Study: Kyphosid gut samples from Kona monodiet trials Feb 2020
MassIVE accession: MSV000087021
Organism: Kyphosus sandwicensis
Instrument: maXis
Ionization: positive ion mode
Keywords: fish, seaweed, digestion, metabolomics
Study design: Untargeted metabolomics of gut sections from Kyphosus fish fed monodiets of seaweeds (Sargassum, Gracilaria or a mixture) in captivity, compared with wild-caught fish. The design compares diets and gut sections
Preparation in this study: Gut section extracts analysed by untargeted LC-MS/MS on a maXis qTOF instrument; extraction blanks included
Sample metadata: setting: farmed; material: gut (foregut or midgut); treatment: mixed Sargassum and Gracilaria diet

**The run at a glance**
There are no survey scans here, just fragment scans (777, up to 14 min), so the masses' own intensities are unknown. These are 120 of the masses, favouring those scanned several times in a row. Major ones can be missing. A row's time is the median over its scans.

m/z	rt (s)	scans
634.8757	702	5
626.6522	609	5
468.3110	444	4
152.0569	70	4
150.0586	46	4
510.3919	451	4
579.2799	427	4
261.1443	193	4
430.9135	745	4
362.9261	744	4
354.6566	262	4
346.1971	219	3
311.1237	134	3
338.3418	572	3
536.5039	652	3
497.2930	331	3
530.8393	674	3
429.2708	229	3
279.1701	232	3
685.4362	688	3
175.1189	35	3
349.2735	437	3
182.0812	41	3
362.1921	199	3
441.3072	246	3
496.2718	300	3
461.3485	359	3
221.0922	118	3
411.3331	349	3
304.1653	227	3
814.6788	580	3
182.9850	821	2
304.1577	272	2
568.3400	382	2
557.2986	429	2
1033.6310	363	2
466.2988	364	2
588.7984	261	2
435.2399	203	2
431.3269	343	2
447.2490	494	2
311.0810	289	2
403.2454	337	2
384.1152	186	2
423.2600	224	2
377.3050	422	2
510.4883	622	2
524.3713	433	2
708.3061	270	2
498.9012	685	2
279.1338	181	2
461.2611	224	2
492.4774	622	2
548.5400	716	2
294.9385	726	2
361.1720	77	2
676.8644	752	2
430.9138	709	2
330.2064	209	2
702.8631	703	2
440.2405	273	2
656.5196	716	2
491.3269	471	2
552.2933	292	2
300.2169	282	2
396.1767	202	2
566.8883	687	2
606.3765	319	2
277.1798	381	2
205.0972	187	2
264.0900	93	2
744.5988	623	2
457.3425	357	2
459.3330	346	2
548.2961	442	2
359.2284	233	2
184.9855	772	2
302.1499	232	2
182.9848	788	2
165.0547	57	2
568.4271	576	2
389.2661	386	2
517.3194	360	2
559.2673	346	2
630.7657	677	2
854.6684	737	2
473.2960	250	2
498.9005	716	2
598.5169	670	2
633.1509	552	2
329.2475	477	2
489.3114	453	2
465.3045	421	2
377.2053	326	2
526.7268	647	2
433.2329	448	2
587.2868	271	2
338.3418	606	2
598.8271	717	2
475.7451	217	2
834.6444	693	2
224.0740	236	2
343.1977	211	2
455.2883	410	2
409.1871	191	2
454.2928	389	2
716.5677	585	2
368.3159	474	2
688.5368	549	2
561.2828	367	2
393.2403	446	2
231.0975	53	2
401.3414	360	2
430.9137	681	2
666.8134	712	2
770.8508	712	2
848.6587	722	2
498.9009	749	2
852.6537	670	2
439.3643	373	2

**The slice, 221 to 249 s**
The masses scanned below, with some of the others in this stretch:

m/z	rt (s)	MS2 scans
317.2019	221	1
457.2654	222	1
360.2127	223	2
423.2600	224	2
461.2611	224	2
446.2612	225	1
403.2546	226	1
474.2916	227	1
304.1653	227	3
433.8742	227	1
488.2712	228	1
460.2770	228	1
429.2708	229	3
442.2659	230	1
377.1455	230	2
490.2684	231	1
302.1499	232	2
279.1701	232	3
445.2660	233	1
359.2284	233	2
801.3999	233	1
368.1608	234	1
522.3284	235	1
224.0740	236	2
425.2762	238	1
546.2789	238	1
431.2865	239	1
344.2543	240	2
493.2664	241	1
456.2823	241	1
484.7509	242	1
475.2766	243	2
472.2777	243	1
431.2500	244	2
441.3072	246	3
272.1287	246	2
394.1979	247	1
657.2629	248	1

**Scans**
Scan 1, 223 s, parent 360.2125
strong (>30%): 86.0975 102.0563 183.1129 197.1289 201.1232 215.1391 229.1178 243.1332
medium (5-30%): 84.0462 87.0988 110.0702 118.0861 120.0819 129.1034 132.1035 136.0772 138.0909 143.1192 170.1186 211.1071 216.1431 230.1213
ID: Ion formula C16H30N3O6+; adduct and structure open. This scan alone may not settle the call.
Fragment ions: m/z 215.1391 C10H19N2O3+; m/z 201.1232 C9H17N2O3+; m/z 197.1289 C10H17N2O2+; m/z 183.1129 C9H15N2O2+; m/z 170.1186 C9H16NO2+; m/z 143.1192 C7H15N2O+; m/z 138.0909 C8H12NO+; m/z 129.1034 C6H13N2O+; m/z 120.0819 C8H10N+; m/z 118.0861 C5H12NO2+; m/z 86.0975 C5H12N+

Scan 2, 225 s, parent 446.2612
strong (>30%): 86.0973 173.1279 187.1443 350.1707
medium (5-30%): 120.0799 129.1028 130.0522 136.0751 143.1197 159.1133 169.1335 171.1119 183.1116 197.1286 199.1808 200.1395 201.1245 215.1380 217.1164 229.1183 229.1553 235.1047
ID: C19H36N5O7+; most likely C19H35N5O7 as [M+H]+. No structure assigned. This scan alone may not settle the call.
Fragment ions: m/z 350.1707 C17H24N3O5+; m/z 235.1047 C7H15N4O5+; m/z 229.1553 C11H21N2O3+; m/z 229.1183 C10H17N2O4+; m/z 201.1245 C9H17N2O3+; m/z 200.1395 C9H18N3O2+; m/z 199.1808 C11H23N2O+; m/z 197.1286 C10H17N2O2+; m/z 187.1443 C9H19N2O2+; m/z 183.1116 C7H13N5O+•; m/z 173.1279 C8H17N2O2+; m/z 169.1335 C9H17N2O+; m/z 159.1133 C7H15N2O2+; m/z 136.0751 C8H10NO+; m/z 130.0522 C8H6N2+•; m/z 129.1028 C6H13N2O+; m/z 86.0973 C5H12N+
Possible structures for C19H35N5O7 [M+H]+ (probability): CC(C)CC(NC(=O)C(NC(=O)C(NC(=O)C(N)CC(N)=O)C(C)O)C(C)C)C(=O)O (in silico) (0.07); CCC(C)C(NC(=O)C(NC(=O)C(NC(=O)C(N)CC(N)=O)C(C)O)C(C)C)C(=O)O (in silico) (0.04); none of these (0.89)

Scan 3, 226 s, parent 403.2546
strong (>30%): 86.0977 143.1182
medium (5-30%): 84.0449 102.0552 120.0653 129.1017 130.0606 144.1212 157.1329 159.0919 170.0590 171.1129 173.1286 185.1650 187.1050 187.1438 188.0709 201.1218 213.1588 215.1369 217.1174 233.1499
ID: C18H35N4O6+; most likely C18H34N4O6 as [M+H]+. No structure assigned.
Fragment ions: m/z 233.1499 C10H21N2O4+; m/z 188.0709 C11H10NO2+; m/z 187.1438 C9H19N2O2+; m/z 185.1650 C10H21N2O+; m/z 173.1286 C8H17N2O2+; m/z 171.1129 C8H15N2O2+; m/z 170.0590 C9H6N4+•; m/z 159.0919 C10H11N2+; m/z 143.1182 C7H15N2O+; m/z 130.0606 C4H8N3O2+; m/z 129.1017 C6H13N2O+; m/z 120.0653 C4H10NO3+; m/z 102.0552 C4H8NO2+; m/z 84.0449 C4H6NO+

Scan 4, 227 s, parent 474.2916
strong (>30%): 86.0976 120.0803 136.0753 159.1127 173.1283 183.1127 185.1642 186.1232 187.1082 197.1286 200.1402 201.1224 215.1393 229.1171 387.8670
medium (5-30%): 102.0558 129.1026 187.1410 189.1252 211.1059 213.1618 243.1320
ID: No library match. No formula scored well. By mass alone: 159.1127 C7H15N2O2+, 129.1026 C6H13N2O+, 102.0558 C4H8NO2+.

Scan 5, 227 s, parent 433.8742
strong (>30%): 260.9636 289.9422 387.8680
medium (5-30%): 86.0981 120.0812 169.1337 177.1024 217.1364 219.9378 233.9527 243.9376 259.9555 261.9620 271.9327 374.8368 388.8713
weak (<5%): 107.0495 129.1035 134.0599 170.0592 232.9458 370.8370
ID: Ion formula C14H10BrClNO2S3+; adduct and structure open.

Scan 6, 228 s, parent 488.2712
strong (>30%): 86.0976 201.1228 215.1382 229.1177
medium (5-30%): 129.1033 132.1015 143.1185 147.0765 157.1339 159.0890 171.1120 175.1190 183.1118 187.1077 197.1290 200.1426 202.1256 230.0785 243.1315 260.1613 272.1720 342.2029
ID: Ion formula probably C21H38N5O8+.
Fragment ions: m/z 342.2029 C16H28N3O5+; m/z 272.1720 C11H22N5O3+; m/z 260.1613 C11H22N3O4+; m/z 230.0785 C8H12N3O5+; m/z 229.1177 C8H15N5O3+•; m/z 197.1290 C10H17N2O2+; m/z 187.1077 C8H15N2O3+; m/z 183.1118 C7H13N5O+•; m/z 175.1190 C6H15N4O2+; m/z 157.1339 C8H17N2O+; m/z 147.0765 C5H11N2O3+; m/z 143.1185 C7H15N2O+; m/z 132.1015 C6H14NO2+; m/z 129.1033 C6H13N2O+; m/z 86.0976 C5H12N+

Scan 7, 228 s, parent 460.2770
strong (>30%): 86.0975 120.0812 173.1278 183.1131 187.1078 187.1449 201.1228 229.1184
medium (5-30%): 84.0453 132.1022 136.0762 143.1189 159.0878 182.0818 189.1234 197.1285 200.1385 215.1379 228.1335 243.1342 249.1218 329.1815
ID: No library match. No formula scored well. By mass alone: 136.0762 C8H10NO+, 132.1022 C6H14NO2+, 120.0812 C8H10N+.

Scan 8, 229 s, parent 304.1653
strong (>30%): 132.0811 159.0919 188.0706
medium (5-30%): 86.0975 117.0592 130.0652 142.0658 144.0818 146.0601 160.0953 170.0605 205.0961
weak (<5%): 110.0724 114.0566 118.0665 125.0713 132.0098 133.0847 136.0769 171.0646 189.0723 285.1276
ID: Tentatively Val-trp, CC(C)C(N)C(=O)NC(Cc1c[nH]c2ccccc12)C(=O)O or a related isomer (C16H21N3O3, [M+H]+). Likely class: Carboxylic acids and derivatives.
Fragment ions: m/z 188.0706 C11H10NO2+; m/z 170.0605 C11H8NO+; m/z 159.0919 C10H11N2+; m/z 146.0601 C9H8NO+; m/z 144.0818 C10H10N+; m/z 142.0658 C10H8N+; m/z 132.0811 C9H10N+; m/z 130.0652 C9H8N+; m/z 86.0975 C5H12N+

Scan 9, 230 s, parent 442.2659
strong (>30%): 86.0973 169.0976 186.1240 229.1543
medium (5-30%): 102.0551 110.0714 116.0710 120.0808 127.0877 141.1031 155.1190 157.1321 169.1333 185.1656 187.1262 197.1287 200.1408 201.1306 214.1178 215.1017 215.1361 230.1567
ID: C20H36N5O6+; most likely C20H35N5O6 as [M+H]+. No structure assigned.
Fragment ions: m/z 229.1543 C11H21N2O3+; m/z 197.1287 C10H17N2O2+; m/z 186.1240 C8H16N3O2+; m/z 185.1656 C10H21N2O+; m/z 169.1333 C9H17N2O+; m/z 169.0976 C8H13N2O2+; m/z 155.1190 C8H15N2O+; m/z 141.1031 C7H13N2O+; m/z 127.0877 C6H11N2O+; m/z 120.0808 C8H10N+; m/z 116.0710 C5H10NO2+; m/z 110.0714 C5H8N3+; m/z 102.0551 C4H8NO2+; m/z 86.0973 C5H12N+
Possible structures for C20H35N5O6 [M+H]+ (probability): CCC(C)C(NC(=O)C1CCCN1C(=O)C(NC(=O)C(N)CC(N)=O)C(C)C)C(=O)O (in silico) (0.11); CC(C)CC(NC(=O)C1CCCN1C(=O)C(NC(=O)C(N)CC(N)=O)C(C)C)C(=O)O (in silico) (0.07); none of these (0.82)

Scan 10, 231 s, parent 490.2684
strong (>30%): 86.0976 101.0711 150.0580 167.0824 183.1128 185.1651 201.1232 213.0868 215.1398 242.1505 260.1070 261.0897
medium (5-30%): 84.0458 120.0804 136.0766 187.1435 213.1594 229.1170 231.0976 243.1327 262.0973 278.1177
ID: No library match. No formula scored well. By mass alone: 167.0824 C8H11N2O2+, 101.0711 C4H9N2O+.

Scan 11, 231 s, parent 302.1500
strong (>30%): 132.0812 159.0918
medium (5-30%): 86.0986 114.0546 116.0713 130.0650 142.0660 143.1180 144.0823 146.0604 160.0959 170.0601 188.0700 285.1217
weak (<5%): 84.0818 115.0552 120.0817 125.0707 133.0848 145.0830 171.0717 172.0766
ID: [M+H]+ of C16H19N3O3; probably trp-pro, NC(Cc1c[nH]c2ccccc12)C(=O)N1CCCC1C(=O)O or a near isomer. Likely class: Carboxylic acids and derivatives.
Fragment ions: m/z 172.0766 C11H10NO+; m/z 170.0601 C11H8NO+; m/z 159.0918 C10H11N2+; m/z 146.0604 C9H8NO+; m/z 143.1180 C7H15N2O+; m/z 142.0660 C10H8N+; m/z 132.0812 C9H10N+; m/z 130.0650 C9H8N+; m/z 120.0817 C8H10N+; m/z 116.0713 C5H10NO2+; m/z 114.0546 C5H8NO2+

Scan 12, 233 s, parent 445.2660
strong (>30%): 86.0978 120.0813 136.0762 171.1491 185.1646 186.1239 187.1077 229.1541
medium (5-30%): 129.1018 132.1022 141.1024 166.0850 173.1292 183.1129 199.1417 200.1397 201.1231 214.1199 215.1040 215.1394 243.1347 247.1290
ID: C20H37N4O7+; most likely C20H36N4O7 as [M+H]+. No structure assigned. This scan alone may not settle the call.
Fragment ions: m/z 247.1290 C10H19N2O5+; m/z 243.1347 C11H19N2O4+; m/z 215.1394 C10H19N2O3+; m/z 215.1040 C9H15N2O4+; m/z 214.1199 C9H16N3O3+; m/z 201.1231 C9H17N2O3+; m/z 200.1397 C9H18N3O2+; m/z 187.1077 C8H15N2O3+; m/z 186.1239 C8H16N3O2+; m/z 185.1646 C10H21N2O+; m/z 183.1129 C9H15N2O2+; m/z 173.1292 C8H17N2O2+; m/z 171.1491 C9H19N2O+; m/z 166.0850 C7H10N4O+•; m/z 141.1024 C7H13N2O+; m/z 136.0762 C8H10NO+; m/z 132.1022 C6H14NO2+; m/z 129.1018 C6H13N2O+; m/z 120.0813 C8H10N+

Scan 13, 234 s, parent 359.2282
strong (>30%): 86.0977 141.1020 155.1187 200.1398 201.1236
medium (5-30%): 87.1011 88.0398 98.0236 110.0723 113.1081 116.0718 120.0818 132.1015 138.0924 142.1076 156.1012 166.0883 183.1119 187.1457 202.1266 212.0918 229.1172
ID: Ion formula C16H31N4O5+; adduct and structure open. Likely class: Polypeptides.
Fragment ions: m/z 212.0918 C10H14NO4+; m/z 201.1236 C9H17N2O3+; m/z 200.1398 C9H18N3O2+; m/z 155.1187 C8H15N2O+; m/z 141.1020 C7H13N2O+; m/z 138.0924 C8H12NO+; m/z 132.1015 C6H14NO2+; m/z 120.0818 C8H10N+; m/z 116.0718 C5H10NO2+; m/z 113.1081 C6H13N2+; m/z 110.0723 C5H8N3+; m/z 98.0236 C4H4NO2+; m/z 88.0398 C3H6NO2+

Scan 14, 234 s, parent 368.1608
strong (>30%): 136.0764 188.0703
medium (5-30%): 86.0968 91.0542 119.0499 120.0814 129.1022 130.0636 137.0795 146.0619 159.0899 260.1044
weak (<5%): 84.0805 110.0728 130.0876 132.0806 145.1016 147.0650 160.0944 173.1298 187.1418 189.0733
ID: [M+H]+ of C20H21N3O4; probably YW dipeptide, NC(Cc1ccc(O)cc1)C(=O)NC(Cc1c[nH]c2ccccc12)C(=O)O or a near isomer. Likely class: Carboxylic acids and derivatives.
Fragment ions: m/z 260.1044 C13H14N3O3+; m/z 188.0703 C11H10NO2+; m/z 136.0764 C8H10NO+; m/z 132.0806 C9H10N+; m/z 129.1022 C6H13N2O+; m/z 120.0814 C8H10N+; m/z 119.0499 C8H7O+; m/z 91.0542 C7H7+; m/z 86.0968 C5H12N+

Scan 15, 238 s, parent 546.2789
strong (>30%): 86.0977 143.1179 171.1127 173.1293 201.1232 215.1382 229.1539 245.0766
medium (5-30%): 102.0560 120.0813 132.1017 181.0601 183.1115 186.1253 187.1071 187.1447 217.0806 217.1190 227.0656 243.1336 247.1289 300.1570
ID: Ion formula probably C23H40N5O10+. This spectrum alone may not be enough to confirm it.
Fragment ions: m/z 247.1289 C10H19N2O5+; m/z 245.0766 C9H13N2O6+; m/z 243.1336 C11H19N2O4+; m/z 227.0656 C7H9N5O4+•; m/z 217.1190 C9H17N2O4+; m/z 217.0806 C6H11N5O4+•; m/z 201.1232 C9H17N2O3+; m/z 187.1447 C9H19N2O2+; m/z 183.1115 C7H13N5O+•; m/z 181.0601 C6H7N5O2+•; m/z 173.1293 C8H17N2O2+; m/z 171.1127 C8H15N2O2+; m/z 143.1179 C7H15N2O+; m/z 132.1017 C6H14NO2+; m/z 120.0813 C8H10N+; m/z 102.0560 C4H8NO2+

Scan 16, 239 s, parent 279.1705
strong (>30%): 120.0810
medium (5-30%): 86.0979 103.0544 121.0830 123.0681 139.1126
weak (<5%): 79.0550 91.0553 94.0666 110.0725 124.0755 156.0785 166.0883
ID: Tentatively H-Phe-Leu-OH, CC(C)CC(NC(=O)C(N)Cc1ccccc1)C(=O)O or a related isomer (C15H22N2O3, [M+H]+). Likely class: Carboxylic acids and derivatives.
Fragment ions: m/z 139.1126 C9H15O+; m/z 124.0755 C7H10NO+; m/z 120.0810 C8H10N+; m/z 103.0544 C8H7+

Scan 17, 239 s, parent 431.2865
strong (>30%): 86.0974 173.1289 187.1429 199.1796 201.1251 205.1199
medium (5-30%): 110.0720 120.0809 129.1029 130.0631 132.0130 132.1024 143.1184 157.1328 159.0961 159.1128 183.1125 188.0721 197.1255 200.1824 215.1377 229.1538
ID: Ion formula probably C20H39N4O6+.

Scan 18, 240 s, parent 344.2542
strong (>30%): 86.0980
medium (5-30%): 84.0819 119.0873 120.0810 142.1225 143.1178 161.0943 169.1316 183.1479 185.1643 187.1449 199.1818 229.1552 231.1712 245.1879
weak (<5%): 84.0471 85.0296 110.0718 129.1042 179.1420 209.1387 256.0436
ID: Ion formula C17H34N3O4+; adduct and structure open. This scan alone may not settle the call. Much of the strong signal is not assigned to this ion.

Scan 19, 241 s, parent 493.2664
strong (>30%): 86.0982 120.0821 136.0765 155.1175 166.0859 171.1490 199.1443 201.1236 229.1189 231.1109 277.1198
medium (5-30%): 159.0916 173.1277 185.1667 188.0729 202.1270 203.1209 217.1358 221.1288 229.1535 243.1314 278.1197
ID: C24H37N4O7+; most likely C24H36N4O7 as [M+H]+. No structure assigned.
Fragment ions: m/z 277.1198 C14H17N2O4+; m/z 243.1314 C6H19N4O6+; m/z 229.1189 C10H17N2O4+; m/z 221.1288 C12H17N2O2+; m/z 201.1236 C9H17N2O3+; m/z 199.1443 C10H19N2O2+; m/z 171.1490 C9H19N2O+; m/z 166.0859 C9H12NO2+; m/z 159.0916 C10H11N2+; m/z 155.1175 C8H15N2O+; m/z 136.0765 C8H10NO+
Possible structures for C24H36N4O7 [M+H]+ (probability): CC(C)C(NC(=O)C(N)CCC(=O)O)C(=O)NC(C(=O)NC(Cc1ccccc1)C(=O)O)C(C)C (in silico) (0.09); CC(C)C(N)C(=O)NC(C(=O)NC(CCC(=O)O)C(=O)NC(Cc1ccccc1)C(=O)O)C(C)C (in silico) (0.04); CCC(N)C(=O)NC(CC(C)C)C(=O)NC(CCC(=O)O)C(=O)NC(Cc1ccccc1)C(=O)O (in silico) (0.04); none of these (0.83)

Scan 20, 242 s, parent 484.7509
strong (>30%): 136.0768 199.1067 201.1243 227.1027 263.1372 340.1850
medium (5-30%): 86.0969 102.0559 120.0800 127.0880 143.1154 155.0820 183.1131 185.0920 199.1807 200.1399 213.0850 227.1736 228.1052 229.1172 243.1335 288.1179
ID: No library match. No formula scored well. By mass alone: 155.0820 C7H11N2O2+, 86.0969 C5H12N+.

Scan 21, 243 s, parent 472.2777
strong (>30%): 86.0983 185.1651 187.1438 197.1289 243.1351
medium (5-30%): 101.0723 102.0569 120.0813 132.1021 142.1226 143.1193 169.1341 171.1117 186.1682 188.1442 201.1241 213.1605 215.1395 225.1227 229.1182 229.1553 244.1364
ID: Ion formula probably C21H38N5O7+. This ion alone may not settle the call.
Fragment ions: m/z 243.1351 C11H19N2O4+; m/z 229.1553 C11H21N2O3+; m/z 229.1182 C10H17N2O4+; m/z 215.1395 C10H19N2O3+; m/z 213.1605 C11H21N2O2+; m/z 201.1241 C9H17N2O3+; m/z 197.1289 C10H17N2O2+; m/z 187.1438 C9H19N2O2+; m/z 185.1651 C10H21N2O+; m/z 169.1341 C9H17N2O+; m/z 142.1226 C8H16NO+; m/z 132.1021 C6H14NO2+; m/z 120.0813 C8H10N+

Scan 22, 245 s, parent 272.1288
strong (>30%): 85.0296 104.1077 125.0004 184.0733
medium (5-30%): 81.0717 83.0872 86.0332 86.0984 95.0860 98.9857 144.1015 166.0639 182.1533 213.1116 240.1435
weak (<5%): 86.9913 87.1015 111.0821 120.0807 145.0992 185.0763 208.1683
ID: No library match. No formula scored well. By mass alone: 104.1077 C5H14NO+, 95.0860 C7H11+.

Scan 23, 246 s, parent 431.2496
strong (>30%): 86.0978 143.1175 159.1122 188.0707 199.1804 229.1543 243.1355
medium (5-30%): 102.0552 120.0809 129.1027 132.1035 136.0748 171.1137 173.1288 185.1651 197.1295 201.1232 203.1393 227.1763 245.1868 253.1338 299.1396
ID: C19H35N4O7+; most likely C19H34N4O7 as [M+H]+. No structure assigned. This scan alone may not settle the call.
Fragment ions: m/z 299.1396 C17H19N2O3+; m/z 253.1338 C16H17N2O+; m/z 245.1868 C12H25N2O3+; m/z 243.1355 C11H19N2O4+; m/z 229.1543 C11H21N2O3+; m/z 227.1763 C12H23N2O2+; m/z 203.1393 C9H19N2O3+; m/z 201.1232 C9H17N2O3+; m/z 199.1804 C11H23N2O+; m/z 197.1295 C10H17N2O2+; m/z 188.0707 C11H10NO2+; m/z 185.1651 C10H21N2O+; m/z 173.1288 C8H17N2O2+; m/z 171.1137 C8H15N2O2+; m/z 159.1122 C7H15N2O2+; m/z 143.1175 C7H15N2O+; m/z 136.0748 C6H8N4+•; m/z 129.1027 C6H13N2O+; m/z 120.0809 C8H10N+; m/z 102.0552 C4H8NO2+

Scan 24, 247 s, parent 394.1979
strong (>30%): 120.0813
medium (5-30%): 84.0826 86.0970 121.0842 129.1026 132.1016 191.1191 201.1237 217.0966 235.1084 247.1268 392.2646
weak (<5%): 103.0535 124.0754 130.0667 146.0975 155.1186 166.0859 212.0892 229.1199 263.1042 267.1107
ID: C19H28N3O6+; most likely C19H27N3O6 as [M+H]+. No structure assigned. Likely class: Polypeptides.
Fragment ions: m/z 235.1084 C12H15N2O3+; m/z 201.1237 C9H17N2O3+; m/z 191.1191 C11H15N2O+; m/z 155.1186 C8H15N2O+; m/z 146.0975 C10H12N+; m/z 132.1016 C6H14NO2+; m/z 129.1026 C6H13N2O+; m/z 120.0813 C8H10N+; m/z 86.0970 C5H12N+
Possible structures for C19H27N3O6 [M+H]+ (probability): Phe-Asp-Ile, CCC(C)C(NC(=O)C(CC(=O)O)NC(=O)C(N)Cc1ccccc1)C(=O)O (0.19); Phe-Asp-Leu, CC(C)CC(NC(=O)C(CC(=O)O)NC(=O)C(N)Cc1ccccc1)C(=O)O (0.13); none of these (0.68)

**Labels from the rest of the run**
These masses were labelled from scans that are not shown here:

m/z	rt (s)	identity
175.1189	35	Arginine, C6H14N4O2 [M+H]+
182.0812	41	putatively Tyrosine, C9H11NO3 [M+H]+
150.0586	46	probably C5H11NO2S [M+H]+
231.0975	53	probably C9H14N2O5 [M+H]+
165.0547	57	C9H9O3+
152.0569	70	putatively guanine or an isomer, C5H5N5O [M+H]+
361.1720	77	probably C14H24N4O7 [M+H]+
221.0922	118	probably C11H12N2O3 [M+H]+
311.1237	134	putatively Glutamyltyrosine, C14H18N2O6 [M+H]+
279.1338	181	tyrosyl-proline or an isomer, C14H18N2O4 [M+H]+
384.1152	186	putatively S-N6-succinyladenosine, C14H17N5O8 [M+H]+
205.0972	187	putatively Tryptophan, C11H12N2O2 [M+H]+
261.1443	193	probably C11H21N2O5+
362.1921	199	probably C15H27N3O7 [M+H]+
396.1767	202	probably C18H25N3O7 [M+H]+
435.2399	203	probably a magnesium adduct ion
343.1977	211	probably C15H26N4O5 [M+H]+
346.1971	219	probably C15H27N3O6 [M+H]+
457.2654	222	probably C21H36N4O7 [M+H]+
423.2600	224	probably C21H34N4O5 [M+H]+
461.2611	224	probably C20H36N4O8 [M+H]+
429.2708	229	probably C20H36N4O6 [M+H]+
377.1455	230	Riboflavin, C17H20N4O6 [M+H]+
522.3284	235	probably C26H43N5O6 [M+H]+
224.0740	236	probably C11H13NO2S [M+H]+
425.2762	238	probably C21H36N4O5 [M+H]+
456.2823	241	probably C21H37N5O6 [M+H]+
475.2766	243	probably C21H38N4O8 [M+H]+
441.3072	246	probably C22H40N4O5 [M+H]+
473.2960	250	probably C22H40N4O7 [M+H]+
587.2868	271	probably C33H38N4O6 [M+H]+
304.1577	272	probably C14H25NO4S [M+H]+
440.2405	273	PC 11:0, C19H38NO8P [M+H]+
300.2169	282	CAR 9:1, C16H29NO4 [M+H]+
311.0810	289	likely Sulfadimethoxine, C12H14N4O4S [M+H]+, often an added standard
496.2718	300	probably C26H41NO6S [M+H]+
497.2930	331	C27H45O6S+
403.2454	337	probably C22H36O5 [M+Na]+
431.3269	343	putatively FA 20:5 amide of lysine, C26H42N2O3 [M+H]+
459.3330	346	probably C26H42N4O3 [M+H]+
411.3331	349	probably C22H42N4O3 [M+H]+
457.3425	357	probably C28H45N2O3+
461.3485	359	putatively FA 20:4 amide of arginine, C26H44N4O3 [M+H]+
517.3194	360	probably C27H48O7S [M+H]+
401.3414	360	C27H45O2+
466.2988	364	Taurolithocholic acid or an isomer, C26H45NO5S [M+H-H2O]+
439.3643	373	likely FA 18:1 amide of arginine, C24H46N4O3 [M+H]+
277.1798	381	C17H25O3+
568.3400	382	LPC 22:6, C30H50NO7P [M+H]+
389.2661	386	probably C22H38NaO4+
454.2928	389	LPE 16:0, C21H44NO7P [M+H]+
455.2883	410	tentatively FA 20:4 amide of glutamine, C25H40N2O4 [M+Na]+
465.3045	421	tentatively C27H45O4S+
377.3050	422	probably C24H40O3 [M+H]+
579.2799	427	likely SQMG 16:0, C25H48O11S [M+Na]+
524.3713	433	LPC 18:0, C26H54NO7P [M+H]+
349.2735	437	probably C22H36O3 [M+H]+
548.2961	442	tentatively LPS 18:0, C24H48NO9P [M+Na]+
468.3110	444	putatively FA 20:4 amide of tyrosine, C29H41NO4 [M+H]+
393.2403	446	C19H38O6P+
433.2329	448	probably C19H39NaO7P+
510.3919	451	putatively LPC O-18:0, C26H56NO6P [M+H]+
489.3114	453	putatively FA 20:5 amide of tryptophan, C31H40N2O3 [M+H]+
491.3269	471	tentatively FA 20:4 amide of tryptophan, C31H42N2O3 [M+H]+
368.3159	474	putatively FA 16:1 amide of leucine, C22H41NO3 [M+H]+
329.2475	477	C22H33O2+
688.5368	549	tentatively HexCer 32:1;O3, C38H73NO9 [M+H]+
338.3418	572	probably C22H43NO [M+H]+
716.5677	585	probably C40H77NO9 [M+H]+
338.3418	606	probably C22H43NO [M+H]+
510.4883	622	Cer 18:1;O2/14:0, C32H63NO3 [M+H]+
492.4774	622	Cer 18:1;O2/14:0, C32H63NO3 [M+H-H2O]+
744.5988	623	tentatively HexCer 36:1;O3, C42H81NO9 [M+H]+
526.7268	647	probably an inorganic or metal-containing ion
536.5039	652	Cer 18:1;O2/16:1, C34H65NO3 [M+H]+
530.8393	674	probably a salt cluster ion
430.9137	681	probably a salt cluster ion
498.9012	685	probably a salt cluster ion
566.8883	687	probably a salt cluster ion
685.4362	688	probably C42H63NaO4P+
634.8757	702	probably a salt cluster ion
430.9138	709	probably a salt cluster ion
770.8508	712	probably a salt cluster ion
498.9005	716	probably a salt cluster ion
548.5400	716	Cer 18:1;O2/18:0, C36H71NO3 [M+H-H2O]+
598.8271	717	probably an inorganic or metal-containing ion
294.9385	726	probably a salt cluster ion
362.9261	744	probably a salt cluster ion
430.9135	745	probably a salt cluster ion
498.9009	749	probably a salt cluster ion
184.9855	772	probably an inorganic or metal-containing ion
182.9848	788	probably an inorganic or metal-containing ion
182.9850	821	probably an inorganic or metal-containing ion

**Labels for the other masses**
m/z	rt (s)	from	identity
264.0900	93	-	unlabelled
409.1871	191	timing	probably [2M+H]+ of the molecule that gives 205.0972 (putatively Tryptophan)
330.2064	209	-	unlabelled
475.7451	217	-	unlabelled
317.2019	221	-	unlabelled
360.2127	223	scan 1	probably C16H30N3O6+
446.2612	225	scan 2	probably C19H35N5O7 [M+H]+
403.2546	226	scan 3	probably C18H34N4O6 [M+H]+
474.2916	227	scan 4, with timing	probably [M+NH4]+ of the molecule that gives 457.2654 (C21H36N4O7)
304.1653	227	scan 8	tentatively Val-trp or an isomer, C16H21N3O3 [M+H]+
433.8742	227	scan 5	probably C14H10BrClNO2S3+
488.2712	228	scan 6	tentatively C21H38N5O8+
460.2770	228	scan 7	unlabelled
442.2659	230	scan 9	probably C20H35N5O6 [M+H]+
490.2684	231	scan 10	unlabelled
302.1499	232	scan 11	likely trp-pro or an isomer, C16H19N3O3 [M+H]+
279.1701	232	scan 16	tentatively H-Phe-Leu-OH or an isomer, C15H22N2O3 [M+H]+
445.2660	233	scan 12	probably C20H36N4O7 [M+H]+
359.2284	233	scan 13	C16H31N4O5+
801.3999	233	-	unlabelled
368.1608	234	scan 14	likely YW dipeptide or an isomer, C20H21N3O4 [M+H]+
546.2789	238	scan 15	tentatively C23H40N5O10+
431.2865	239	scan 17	tentatively C20H39N4O6+
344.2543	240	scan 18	probably C17H34N3O4+ (the spectrum may be mixed)
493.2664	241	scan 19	probably C24H36N4O7 [M+H]+
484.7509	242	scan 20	unlabelled
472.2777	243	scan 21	tentatively C21H38N5O7+
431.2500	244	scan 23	probably C19H34N4O7 [M+H]+
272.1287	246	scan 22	unlabelled
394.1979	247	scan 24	probably C19H27N3O6 [M+H]+
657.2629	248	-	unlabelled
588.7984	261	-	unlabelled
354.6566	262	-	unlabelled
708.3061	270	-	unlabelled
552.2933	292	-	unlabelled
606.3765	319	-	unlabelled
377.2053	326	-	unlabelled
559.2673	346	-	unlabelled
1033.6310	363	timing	probably [2M+H]+ of the molecule that gives 517.3194 (C27H48O7S)
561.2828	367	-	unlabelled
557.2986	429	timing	probably [M+H]+ of the molecule that gives 579.2799 (likely SQMG 16:0)
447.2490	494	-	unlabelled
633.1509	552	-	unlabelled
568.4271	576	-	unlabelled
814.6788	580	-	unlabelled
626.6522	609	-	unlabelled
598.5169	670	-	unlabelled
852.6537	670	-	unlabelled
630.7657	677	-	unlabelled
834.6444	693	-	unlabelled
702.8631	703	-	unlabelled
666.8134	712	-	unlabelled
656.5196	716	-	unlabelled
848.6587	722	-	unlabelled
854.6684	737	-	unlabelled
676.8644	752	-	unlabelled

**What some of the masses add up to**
- At 187 s, 2 masses probably come from one molecule, putatively Tryptophan (C11H12N2O2): 205.0972 [M+H]+ and 409.1871 [2M+H]+.
- At 222 s, 2 masses probably come from one molecule, C21H36N4O7: 457.2654 [M+H]+ and 474.2916 [M+NH4]+.
- At 360 s, 2 masses probably come from one molecule, C27H48O7S: 517.3194 [M+H]+ and 1033.6310 [2M+H]+.
- At 427 s, 2 masses probably come from one molecule, likely SQMG 16:0 (C25H48O11S): 579.2799 [M+Na]+ and 557.2986 [M+H]+.